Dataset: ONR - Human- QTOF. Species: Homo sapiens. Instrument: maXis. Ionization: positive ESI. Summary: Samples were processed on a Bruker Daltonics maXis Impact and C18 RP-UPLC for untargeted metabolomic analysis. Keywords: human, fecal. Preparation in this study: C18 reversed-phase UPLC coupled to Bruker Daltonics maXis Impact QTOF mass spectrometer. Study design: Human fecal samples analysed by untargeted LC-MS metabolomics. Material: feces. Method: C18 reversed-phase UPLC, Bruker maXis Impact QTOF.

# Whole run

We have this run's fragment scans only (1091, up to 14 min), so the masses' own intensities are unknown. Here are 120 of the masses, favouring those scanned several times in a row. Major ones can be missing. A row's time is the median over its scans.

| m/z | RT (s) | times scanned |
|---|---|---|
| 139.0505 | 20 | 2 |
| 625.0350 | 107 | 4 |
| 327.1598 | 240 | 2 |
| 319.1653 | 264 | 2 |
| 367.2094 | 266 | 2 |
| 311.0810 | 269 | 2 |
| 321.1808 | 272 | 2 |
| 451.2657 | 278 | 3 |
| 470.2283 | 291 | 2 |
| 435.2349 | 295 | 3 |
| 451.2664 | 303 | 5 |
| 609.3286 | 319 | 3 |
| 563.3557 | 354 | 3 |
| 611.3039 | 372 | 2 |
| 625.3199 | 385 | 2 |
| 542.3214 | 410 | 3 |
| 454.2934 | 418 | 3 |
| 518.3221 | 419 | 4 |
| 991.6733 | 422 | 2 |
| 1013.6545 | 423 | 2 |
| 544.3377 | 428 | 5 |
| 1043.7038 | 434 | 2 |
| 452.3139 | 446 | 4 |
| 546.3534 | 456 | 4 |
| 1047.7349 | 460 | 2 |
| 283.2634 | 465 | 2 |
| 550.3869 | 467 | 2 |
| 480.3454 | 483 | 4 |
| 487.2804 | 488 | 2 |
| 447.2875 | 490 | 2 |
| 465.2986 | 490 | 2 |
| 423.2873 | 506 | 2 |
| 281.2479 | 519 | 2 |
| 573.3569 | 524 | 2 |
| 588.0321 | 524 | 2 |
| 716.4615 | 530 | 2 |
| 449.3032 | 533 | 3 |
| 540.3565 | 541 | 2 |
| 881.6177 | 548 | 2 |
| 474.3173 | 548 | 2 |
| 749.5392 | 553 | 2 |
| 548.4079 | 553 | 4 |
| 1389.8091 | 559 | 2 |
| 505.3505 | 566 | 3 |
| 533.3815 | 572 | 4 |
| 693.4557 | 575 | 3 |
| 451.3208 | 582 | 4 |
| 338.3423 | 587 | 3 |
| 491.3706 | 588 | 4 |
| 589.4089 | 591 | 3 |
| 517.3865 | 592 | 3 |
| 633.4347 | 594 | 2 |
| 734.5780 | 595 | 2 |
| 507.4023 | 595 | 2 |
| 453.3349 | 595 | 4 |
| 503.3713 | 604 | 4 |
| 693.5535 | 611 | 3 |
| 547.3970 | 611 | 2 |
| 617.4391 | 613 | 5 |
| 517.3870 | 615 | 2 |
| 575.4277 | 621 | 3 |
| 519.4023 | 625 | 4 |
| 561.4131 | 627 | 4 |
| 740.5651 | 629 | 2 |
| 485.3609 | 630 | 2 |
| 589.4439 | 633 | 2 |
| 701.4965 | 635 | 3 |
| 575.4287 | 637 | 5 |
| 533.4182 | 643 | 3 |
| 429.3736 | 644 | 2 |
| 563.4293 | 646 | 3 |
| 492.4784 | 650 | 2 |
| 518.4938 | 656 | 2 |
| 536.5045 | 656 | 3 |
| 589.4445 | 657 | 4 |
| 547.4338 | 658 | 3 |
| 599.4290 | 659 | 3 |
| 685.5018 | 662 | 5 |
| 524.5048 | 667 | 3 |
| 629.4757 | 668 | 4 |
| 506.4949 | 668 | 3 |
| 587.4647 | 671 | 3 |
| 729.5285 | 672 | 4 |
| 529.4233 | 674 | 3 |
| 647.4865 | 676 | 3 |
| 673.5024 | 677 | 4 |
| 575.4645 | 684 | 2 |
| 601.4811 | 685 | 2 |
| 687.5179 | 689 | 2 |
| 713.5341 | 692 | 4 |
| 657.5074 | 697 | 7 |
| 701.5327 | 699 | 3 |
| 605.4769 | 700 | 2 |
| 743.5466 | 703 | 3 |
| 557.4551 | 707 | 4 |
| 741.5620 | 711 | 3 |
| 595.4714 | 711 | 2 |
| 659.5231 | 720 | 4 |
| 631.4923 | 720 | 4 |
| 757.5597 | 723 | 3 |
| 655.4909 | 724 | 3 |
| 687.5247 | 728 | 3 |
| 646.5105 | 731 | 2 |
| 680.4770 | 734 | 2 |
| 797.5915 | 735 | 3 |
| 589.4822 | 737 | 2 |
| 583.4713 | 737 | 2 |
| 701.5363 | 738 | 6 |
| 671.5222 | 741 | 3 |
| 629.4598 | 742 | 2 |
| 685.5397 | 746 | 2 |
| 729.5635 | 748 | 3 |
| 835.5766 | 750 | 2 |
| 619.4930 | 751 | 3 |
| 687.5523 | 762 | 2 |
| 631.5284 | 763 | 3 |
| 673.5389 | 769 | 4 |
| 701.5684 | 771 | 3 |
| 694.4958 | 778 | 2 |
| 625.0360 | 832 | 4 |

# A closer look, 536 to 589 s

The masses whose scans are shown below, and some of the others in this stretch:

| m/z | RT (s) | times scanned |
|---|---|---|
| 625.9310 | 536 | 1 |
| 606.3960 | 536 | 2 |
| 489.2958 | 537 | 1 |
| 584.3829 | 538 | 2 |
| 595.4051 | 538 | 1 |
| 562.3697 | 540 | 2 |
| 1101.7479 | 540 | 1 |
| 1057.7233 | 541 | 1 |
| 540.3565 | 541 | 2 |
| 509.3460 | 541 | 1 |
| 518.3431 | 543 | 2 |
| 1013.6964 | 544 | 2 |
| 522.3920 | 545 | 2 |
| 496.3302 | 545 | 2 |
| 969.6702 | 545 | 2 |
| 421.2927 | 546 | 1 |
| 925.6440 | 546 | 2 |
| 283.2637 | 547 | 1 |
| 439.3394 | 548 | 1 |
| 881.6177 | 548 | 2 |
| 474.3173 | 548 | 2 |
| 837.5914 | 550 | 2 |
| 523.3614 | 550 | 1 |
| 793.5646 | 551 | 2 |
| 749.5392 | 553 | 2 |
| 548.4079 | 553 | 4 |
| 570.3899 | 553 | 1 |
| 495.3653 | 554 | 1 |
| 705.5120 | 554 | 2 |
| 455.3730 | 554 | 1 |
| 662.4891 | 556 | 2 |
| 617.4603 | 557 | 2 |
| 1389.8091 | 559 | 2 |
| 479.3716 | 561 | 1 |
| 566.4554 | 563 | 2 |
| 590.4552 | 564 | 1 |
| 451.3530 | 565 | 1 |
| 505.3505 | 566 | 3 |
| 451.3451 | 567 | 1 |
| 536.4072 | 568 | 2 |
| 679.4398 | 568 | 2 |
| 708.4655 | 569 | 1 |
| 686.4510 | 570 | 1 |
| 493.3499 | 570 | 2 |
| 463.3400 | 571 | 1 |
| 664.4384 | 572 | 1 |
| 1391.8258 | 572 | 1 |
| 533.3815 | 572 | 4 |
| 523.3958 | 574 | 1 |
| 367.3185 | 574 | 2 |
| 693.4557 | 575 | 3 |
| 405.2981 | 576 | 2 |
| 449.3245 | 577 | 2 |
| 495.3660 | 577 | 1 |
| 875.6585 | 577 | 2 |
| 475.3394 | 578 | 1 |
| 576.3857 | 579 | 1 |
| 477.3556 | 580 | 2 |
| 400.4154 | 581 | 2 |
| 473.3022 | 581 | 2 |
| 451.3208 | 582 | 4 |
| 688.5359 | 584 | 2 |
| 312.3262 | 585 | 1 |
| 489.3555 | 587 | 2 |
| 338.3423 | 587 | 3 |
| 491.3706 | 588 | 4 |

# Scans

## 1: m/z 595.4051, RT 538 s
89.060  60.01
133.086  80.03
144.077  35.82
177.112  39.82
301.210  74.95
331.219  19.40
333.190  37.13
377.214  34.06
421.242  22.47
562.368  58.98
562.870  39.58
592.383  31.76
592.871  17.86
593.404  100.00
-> Low-mass fragments fit 144.077 C5H10N3O2+, 133.086 C6H13O3+, 89.060 C4H9O2+. Commonly read as 133.086 (polyethylene glycol unit), 89.060 (polyethylene glycol unit), though other structures fit. No formula scored well. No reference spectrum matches.

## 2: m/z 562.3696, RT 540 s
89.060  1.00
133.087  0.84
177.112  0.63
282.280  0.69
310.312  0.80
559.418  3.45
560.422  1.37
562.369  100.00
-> Low-mass fragments fit 133.087 C6H13O3+, 89.060 C4H9O2+. Commonly read as 133.087 (polyethylene glycol unit), 89.060 (polyethylene glycol unit), though other structures fit. No formula scored well. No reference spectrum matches.

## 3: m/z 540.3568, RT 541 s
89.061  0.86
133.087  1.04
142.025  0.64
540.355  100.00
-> [M+NH4]+ of C26H50O8S; a weak lead is CCCCCCCCC=CCCCCCCCCOCCOCCOCCOC(=O)CS(=O)(=O)O or something close to it. (p = 0.66).
Annotated peaks: m/z 89.061 C4H9O2+ | m/z 133.087 C6H13O3+ | m/z 540.355 C26H54NO8S+ (precursor)

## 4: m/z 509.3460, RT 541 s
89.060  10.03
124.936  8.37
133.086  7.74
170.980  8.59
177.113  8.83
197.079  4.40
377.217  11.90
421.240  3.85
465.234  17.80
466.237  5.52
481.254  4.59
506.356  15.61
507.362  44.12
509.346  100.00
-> Tentative composition C27H50NaO7+. A better scan would help confirm this.

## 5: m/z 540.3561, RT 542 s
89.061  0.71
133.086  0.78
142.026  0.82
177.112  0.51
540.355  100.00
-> [M+NH4]+ of C26H50O8S; a weak lead is CCCCCCCCC=CCCCCCCCCOCCOCCOCCOC(=O)CS(=O)(=O)O or something close to it. A better scan would help confirm this. (p = 0.60).
Annotated peaks: m/z 133.086 C6H13O3+ | m/z 142.026 C6H6O4+• | m/z 177.112 C8H17O4+ | m/z 540.355 C26H54NO8S+ (precursor)

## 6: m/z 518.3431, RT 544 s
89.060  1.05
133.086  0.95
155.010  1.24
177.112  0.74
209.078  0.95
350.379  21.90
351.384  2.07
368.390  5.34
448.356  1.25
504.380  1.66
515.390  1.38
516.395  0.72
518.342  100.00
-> Candidate ion formulas, none certain: C27H53NO4PS+ 0.09. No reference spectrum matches.

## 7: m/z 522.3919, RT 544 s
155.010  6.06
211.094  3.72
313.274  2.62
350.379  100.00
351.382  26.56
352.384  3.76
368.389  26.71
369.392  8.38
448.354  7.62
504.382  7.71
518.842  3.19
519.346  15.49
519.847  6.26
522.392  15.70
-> Tentatively the lipid LPE O-22:1 (C27H56NO6P, [M+H]+). (p = 0.86).
Annotated peaks: m/z 155.010 C3H8O5P+ | m/z 350.379 C24H48N+ | m/z 368.389 C24H50NO+ | m/z 504.382 C27H55NO5P+ (H2O lost) | m/z 522.392 C27H57NO6P+ (precursor)

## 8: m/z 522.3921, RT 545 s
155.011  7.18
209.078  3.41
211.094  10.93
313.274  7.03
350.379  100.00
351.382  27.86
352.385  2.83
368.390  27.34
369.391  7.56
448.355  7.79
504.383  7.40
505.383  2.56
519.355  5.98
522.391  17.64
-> Tentatively the lipid LPE O-22:1 (C27H56NO6P, [M+H]+). (p = 0.86).
Annotated peaks: m/z 155.011 C3H8O5P+ | m/z 313.274 C19H37O3+ | m/z 350.379 C24H48N+ | m/z 368.390 C24H50NO+ | m/z 448.355 C24H51NO4P+ (C3H6O2 lost) | m/z 504.383 C27H55NO5P+ (H2O lost) | m/z 522.391 C27H57NO6P+ (precursor)

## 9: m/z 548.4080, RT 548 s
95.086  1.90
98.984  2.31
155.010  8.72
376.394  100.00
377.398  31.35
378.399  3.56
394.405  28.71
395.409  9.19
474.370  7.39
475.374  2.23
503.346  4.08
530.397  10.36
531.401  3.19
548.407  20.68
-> Probably LPE O-24:2, C29H58NO6P, as [M+H]+. (p = 0.82).
Annotated peaks: m/z 155.010 C3H8O5P+ | m/z 376.394 C26H50N+ | m/z 394.405 C26H52NO+ | m/z 474.370 C26H53NO4P+ (C3H6O2 lost) | m/z 530.397 C29H57NO5P+ (H2O lost) | m/z 548.407 C29H59NO6P+ (precursor)

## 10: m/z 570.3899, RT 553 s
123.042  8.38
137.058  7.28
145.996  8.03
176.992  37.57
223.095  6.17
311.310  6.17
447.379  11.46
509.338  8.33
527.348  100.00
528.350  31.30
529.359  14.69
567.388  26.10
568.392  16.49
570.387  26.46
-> Comes out with scan 9, and together they fit one molecule, C29H58NO6P, as [M+H]+ there and [M+Na]+ here. Probably LPE O-24:2, C29H58NO6P, as [M+Na]+. Another ion of the same compound would help confirm this. (p = 0.76).
Annotated peaks: m/z 123.042 C5H8NaO2+ | m/z 137.058 C6H10NaO2+ | m/z 176.992 C3H7NaO5P+ | m/z 509.338 C27H51NaO5P+ (C2H7NO lost) | m/z 527.348 C27H53NaO6P+ (C2H5N lost) | m/z 570.387 C29H58NNaO6P+ (precursor)

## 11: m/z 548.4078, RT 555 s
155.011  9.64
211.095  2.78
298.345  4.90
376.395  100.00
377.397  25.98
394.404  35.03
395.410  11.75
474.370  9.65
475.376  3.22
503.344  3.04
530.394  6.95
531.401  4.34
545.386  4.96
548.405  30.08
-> Probably LPE O-24:2, C29H58NO6P, as [M+H]+. (p = 0.80).
Annotated peaks: m/z 155.011 C3H8O5P+ | m/z 376.395 C26H50N+ | m/z 394.404 C26H52NO+ | m/z 474.370 C26H53NO4P+ (C3H6O2 lost) | m/z 548.405 C29H59NO6P+ (precursor)

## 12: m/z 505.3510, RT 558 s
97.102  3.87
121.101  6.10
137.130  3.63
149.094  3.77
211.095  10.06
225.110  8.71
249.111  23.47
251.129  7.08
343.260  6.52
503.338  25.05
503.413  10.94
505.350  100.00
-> Tentative composition C28H50NaO6+. A better scan would help confirm this. (p = 0.69).
Annotated peaks: m/z 97.102 C7H13+ | m/z 121.101 C9H13+ | m/z 149.094 C8H14NaO+ | m/z 211.095 C9H16NaO4+ | m/z 225.110 C10H18NaO4+ | m/z 249.111 C12H18NaO4+ | m/z 251.129 C14H19O4+ | m/z 505.350 C28H50NaO6+ (precursor)

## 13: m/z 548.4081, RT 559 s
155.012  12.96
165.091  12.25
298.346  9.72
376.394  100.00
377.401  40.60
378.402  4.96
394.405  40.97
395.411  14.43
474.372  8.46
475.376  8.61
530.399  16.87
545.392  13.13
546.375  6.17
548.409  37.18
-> Probably LPE O-24:2, C29H58NO6P, as [M+H]+. (p = 0.79).
Annotated peaks: m/z 155.012 C3H8O5P+ | m/z 165.091 C10H13O2+ | m/z 298.346 C20H44N+ | m/z 376.394 C26H50N+ | m/z 394.405 C26H52NO+ | m/z 474.372 C26H53NO4P+ (C3H6O2 lost) | m/z 530.399 C29H57NO5P+ (H2O lost) | m/z 548.409 C29H59NO6P+ (precursor)

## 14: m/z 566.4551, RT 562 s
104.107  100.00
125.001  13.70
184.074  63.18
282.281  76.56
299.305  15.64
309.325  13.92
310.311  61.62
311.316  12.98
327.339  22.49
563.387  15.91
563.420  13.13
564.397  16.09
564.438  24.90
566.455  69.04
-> Probably LPC O-22:0, C30H64NO6P, as [M+H]+. (p = 0.72).
Annotated peaks: m/z 104.107 C5H14NO+ | m/z 125.001 C2H6O4P+ | m/z 184.074 C5H15NO4P+ | m/z 310.311 C20H40NO+ | m/z 566.455 C30H65NO6P+ (precursor)

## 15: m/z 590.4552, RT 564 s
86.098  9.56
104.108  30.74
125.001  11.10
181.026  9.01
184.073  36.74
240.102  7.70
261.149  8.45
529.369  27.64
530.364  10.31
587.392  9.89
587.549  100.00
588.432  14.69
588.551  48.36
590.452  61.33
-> Tentative composition C32H65NO6P+.

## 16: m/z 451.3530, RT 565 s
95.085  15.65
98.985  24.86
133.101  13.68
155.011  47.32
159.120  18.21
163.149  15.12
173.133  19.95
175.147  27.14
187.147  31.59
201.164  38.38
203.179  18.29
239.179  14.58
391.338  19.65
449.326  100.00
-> Tentative composition C26H47N2O4+.

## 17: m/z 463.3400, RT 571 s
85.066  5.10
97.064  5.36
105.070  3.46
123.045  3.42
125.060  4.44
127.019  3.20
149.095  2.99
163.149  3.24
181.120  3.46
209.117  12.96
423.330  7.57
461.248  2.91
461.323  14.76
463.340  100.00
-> Low-mass fragments fit 125.060 C7H9O2+, 105.070 C8H9+. No formula scored well. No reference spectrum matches.

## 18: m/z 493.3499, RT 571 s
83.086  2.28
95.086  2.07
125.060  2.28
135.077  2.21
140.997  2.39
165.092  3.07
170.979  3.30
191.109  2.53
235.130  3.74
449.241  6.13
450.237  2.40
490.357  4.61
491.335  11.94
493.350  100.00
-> Tentative composition C27H50NaO6+.

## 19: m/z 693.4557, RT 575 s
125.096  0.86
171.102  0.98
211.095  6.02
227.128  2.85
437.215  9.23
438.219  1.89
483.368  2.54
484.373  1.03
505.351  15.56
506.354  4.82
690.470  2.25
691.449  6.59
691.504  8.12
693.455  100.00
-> Tentative composition C37H66NaO10+.
Annotated peaks: m/z 125.096 C8H13O+ | m/z 171.102 C9H15O3+ | m/z 211.095 C9H16NaO4+ | m/z 227.128 C12H19O4+ | m/z 437.215 C21H34NaO8+ | m/z 505.351 C28H50NaO6+ | m/z 693.455 C37H66NaO10+ (precursor)

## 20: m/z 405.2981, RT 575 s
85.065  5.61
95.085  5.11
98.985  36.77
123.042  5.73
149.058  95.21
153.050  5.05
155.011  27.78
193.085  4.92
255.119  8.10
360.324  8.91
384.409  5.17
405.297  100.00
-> Low-mass fragments fit 95.085 C7H11+, 85.065 C5H9O+. No formula scored well. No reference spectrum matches.

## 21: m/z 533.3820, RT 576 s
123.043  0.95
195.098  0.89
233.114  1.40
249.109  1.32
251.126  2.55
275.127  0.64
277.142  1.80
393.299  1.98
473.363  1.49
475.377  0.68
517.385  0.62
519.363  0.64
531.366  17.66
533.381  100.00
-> Tentative composition C30H54NaO6+.

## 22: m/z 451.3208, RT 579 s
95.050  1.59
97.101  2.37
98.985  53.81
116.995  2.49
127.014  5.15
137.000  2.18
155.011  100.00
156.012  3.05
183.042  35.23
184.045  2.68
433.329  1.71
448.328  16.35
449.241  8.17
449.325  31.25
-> Probably LPA O-20:1, C23H47O6P, as [M+H]+. (p = 0.70).
Annotated peaks: m/z 98.985 H4O4P+ | m/z 155.011 C3H8O5P+ | m/z 183.042 C5H12O5P+

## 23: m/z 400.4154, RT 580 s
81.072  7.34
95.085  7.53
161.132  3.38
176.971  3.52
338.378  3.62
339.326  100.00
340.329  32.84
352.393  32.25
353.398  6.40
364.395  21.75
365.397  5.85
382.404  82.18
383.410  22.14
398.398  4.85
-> Precursor loses H2O to 382.404, 2 H2O to 364.395. No formula scored well. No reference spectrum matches.

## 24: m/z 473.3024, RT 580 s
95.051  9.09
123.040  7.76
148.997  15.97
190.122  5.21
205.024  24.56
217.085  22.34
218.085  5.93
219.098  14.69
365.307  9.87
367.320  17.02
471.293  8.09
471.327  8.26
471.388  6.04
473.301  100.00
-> Comes out with scan 22, and the two masses fit one molecule, C23H47O6P, as [M+H]+ there and [M+Na]+ here. The ion is then C23H47NaO6P+.

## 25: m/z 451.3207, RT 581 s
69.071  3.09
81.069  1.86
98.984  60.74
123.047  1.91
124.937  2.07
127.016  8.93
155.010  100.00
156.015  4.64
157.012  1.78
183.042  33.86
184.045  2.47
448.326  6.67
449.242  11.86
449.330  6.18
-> Probably LPA O-20:1, C23H47O6P, as [M+H]+. (p = 0.72).
Annotated peaks: m/z 98.984 H4O4P+ | m/z 127.016 C2H8O4P+ | m/z 155.010 C3H8O5P+ | m/z 183.042 C5H12O5P+

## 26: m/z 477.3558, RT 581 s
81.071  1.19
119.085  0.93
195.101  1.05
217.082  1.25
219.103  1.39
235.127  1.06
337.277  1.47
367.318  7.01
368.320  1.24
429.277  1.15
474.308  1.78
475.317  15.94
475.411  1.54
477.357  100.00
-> Tentative composition C27H50NaO5+. Another ion of the same compound would help confirm this.

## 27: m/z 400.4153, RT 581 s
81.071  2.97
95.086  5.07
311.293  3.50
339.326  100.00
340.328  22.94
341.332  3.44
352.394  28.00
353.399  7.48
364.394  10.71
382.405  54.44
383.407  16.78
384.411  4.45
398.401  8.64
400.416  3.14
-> Precursor loses H2O to 382.405, 2 H2O to 364.394. Candidate ion formulas, none certain: C25H54NO2+ 0.86. The first would be C25H53NO2 as [M+H]+. If C25H54NO2+: assigned ions: 382.405 C25H52NO+, 364.394 C25H50N+, 352.394 C24H50N+, 95.086 C7H11+. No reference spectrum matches.

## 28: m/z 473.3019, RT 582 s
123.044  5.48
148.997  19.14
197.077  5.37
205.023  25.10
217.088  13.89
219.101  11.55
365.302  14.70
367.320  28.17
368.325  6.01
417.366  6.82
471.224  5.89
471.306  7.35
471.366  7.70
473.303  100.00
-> Appears at about the same time as scan 22, and the two masses fit one molecule, C23H47O6P, as [M+H]+ there and [M+Na]+ here. Tentatively the lipid LPA O-20:1 (C23H47O6P, [M+Na]+). Another ion of the same compound would help confirm this. (p = 0.67).
Annotated peaks: m/z 123.044 C7H7O2+ | m/z 148.997 C2H7NaO4P+ | m/z 205.023 C5H11NaO5P+ | m/z 365.302 C21H42NaO3+ | m/z 473.303 C23H47NaO6P+ (precursor)

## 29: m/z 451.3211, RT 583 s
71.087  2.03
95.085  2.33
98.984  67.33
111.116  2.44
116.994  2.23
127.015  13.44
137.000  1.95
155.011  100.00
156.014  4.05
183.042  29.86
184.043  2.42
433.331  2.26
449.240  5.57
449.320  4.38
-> Probably LPA O-20:1, C23H47O6P, as [M+H]+. (p = 0.72).
Annotated peaks: m/z 98.984 H4O4P+ | m/z 127.015 C2H8O4P+ | m/z 155.011 C3H8O5P+ | m/z 183.042 C5H12O5P+

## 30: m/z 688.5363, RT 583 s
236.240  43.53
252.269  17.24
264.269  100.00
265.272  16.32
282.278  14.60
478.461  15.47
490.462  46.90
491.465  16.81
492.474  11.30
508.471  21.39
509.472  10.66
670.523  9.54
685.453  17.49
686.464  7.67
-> Tentatively the lipid HexCer 32:1;O3 (C38H73NO9, [M+H]+). (p = 0.65).
Annotated peaks: m/z 252.269 C17H34N+ | m/z 264.269 C18H34N+ | m/z 478.461 C31H60NO2+ | m/z 490.462 C32H60NO2+

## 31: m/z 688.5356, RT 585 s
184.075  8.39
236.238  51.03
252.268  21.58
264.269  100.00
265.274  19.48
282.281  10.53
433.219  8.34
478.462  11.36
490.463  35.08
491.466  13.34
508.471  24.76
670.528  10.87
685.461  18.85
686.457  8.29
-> Tentatively the lipid HexCer 32:1;O3 (C38H73NO9, [M+H]+). (p = 0.64).
Annotated peaks: m/z 236.238 C16H30N+ | m/z 252.268 C17H34N+ | m/z 264.269 C18H34N+ | m/z 282.281 C18H36NO+ | m/z 478.462 C31H60NO2+ | m/z 490.463 C32H60NO2+ | m/z 670.528 C38H72NO8+ (H2O lost)

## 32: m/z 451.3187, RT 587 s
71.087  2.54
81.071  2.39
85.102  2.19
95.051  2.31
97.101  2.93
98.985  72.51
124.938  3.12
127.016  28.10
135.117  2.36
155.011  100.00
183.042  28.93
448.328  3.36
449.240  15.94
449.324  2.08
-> Probably LPA O-20:1, C23H47O6P, as [M+H]+. (p = 0.71).
Annotated peaks: m/z 98.985 H4O4P+ | m/z 127.016 C2H8O4P+ | m/z 155.011 C3H8O5P+ | m/z 183.042 C5H12O5P+

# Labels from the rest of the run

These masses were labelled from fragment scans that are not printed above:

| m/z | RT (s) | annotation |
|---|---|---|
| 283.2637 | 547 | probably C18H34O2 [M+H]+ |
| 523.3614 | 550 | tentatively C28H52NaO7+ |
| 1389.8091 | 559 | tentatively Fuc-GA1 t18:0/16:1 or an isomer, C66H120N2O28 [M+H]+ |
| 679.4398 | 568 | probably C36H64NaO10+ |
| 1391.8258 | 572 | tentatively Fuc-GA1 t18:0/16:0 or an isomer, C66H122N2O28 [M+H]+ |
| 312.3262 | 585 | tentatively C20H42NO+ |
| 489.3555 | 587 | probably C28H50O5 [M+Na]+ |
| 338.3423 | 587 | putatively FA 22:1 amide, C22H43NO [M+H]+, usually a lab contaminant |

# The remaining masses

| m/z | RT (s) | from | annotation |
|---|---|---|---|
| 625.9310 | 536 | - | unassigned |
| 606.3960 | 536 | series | likely a PEG-type polymer or detergent, one of a series with steps of C2H4O |
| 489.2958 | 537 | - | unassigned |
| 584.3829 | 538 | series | likely a PEG-type polymer or detergent, one of a series with steps of C2H4O |
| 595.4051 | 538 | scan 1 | unassigned |
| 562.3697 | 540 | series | likely a PEG-type polymer or detergent, one of a series with steps of C2H4O |
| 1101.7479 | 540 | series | likely a PEG-type polymer or detergent, one of a series with steps of C2H4O |
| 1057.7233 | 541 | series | likely a PEG-type polymer or detergent, one of a series with steps of C2H4O |
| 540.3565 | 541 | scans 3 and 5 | tentatively CCCCCCCCC=CCCCCCCCCOCCOCCOCCOC(=O)CS(=O)(=O)O or an isomer, C26H50O8S [M+NH4]+, usually a lab contaminant |
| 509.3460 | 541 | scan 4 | tentatively C27H50NaO7+ |
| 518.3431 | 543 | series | likely a PEG-type polymer or detergent, one of a series with steps of C2H4O |
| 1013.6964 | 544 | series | likely a PEG-type polymer or detergent, one of a series with steps of C2H4O |
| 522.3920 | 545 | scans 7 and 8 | tentatively LPE O-22:1, C27H56NO6P [M+H]+ |
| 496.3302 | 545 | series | likely a PEG-type polymer or detergent, one of a series with steps of C2H4O |
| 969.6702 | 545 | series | likely a PEG-type polymer or detergent, one of a series with steps of C2H4O |
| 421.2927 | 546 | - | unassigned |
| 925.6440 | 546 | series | likely a PEG-type polymer or detergent, one of a series with steps of C2H4O |
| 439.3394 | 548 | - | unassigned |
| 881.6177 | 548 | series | likely a PEG-type polymer or detergent, one of a series with steps of C2H4O |
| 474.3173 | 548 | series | likely a PEG-type polymer or detergent, one of a series with steps of C2H4O |
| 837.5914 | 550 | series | likely a PEG-type polymer or detergent, one of a series with steps of C2H4O |
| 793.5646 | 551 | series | likely a PEG-type polymer or detergent, one of a series with steps of C2H4O |
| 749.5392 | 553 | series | likely a PEG-type polymer or detergent, one of a series with steps of C2H4O |
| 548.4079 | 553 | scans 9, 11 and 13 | likely LPE O-24:2, C29H58NO6P [M+H]+ |
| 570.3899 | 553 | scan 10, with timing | probably [M+Na]+ of the molecule that gives 548.4079 (likely LPE O-24:2) |
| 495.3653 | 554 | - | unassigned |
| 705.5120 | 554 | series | likely a PEG-type polymer or detergent, one of a series with steps of C2H4O |
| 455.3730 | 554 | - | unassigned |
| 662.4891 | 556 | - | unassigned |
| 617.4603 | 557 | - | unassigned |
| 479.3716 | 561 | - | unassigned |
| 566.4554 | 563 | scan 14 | likely LPC O-22:0, C30H64NO6P [M+H]+ |
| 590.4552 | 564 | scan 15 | tentatively C32H65NO6P+ |
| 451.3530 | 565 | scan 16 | tentatively C26H47N2O4+ |
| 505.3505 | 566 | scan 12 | tentatively C28H50NaO6+ |
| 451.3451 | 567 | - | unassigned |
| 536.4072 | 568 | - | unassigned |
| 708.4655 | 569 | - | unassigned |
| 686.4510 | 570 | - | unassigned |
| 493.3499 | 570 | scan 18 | tentatively C27H50NaO6+ |
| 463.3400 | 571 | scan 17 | unassigned |
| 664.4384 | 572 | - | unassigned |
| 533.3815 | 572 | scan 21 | tentatively C30H54NaO6+ |
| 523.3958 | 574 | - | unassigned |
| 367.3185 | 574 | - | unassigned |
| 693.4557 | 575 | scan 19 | tentatively C37H66NaO10+ |
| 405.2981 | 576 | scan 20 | unassigned |
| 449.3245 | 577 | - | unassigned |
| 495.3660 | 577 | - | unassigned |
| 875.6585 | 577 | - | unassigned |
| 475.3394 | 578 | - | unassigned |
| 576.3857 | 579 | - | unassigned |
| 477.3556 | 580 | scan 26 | tentatively C27H50NaO5+ |
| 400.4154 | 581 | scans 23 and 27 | unassigned |
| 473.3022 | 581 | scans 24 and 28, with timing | probably [M+Na]+ of the molecule that gives 451.3208 (likely LPA O-20:1) |
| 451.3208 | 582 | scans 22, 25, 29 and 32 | likely LPA O-20:1, C23H47O6P [M+H]+ |
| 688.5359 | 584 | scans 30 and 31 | tentatively HexCer 32:1;O3, C38H73NO9 [M+H]+ |
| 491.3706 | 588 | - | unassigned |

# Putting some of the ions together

- At 553 s, 2 masses probably come from one molecule, likely LPE O-24:2 (C29H58NO6P): 548.4079 [M+H]+ and 570.3899 [M+Na]+.
- At 582 s, 2 masses probably come from one molecule, likely LPA O-20:1 (C23H47O6P): 451.3208 [M+H]+ and 473.3022 [M+Na]+.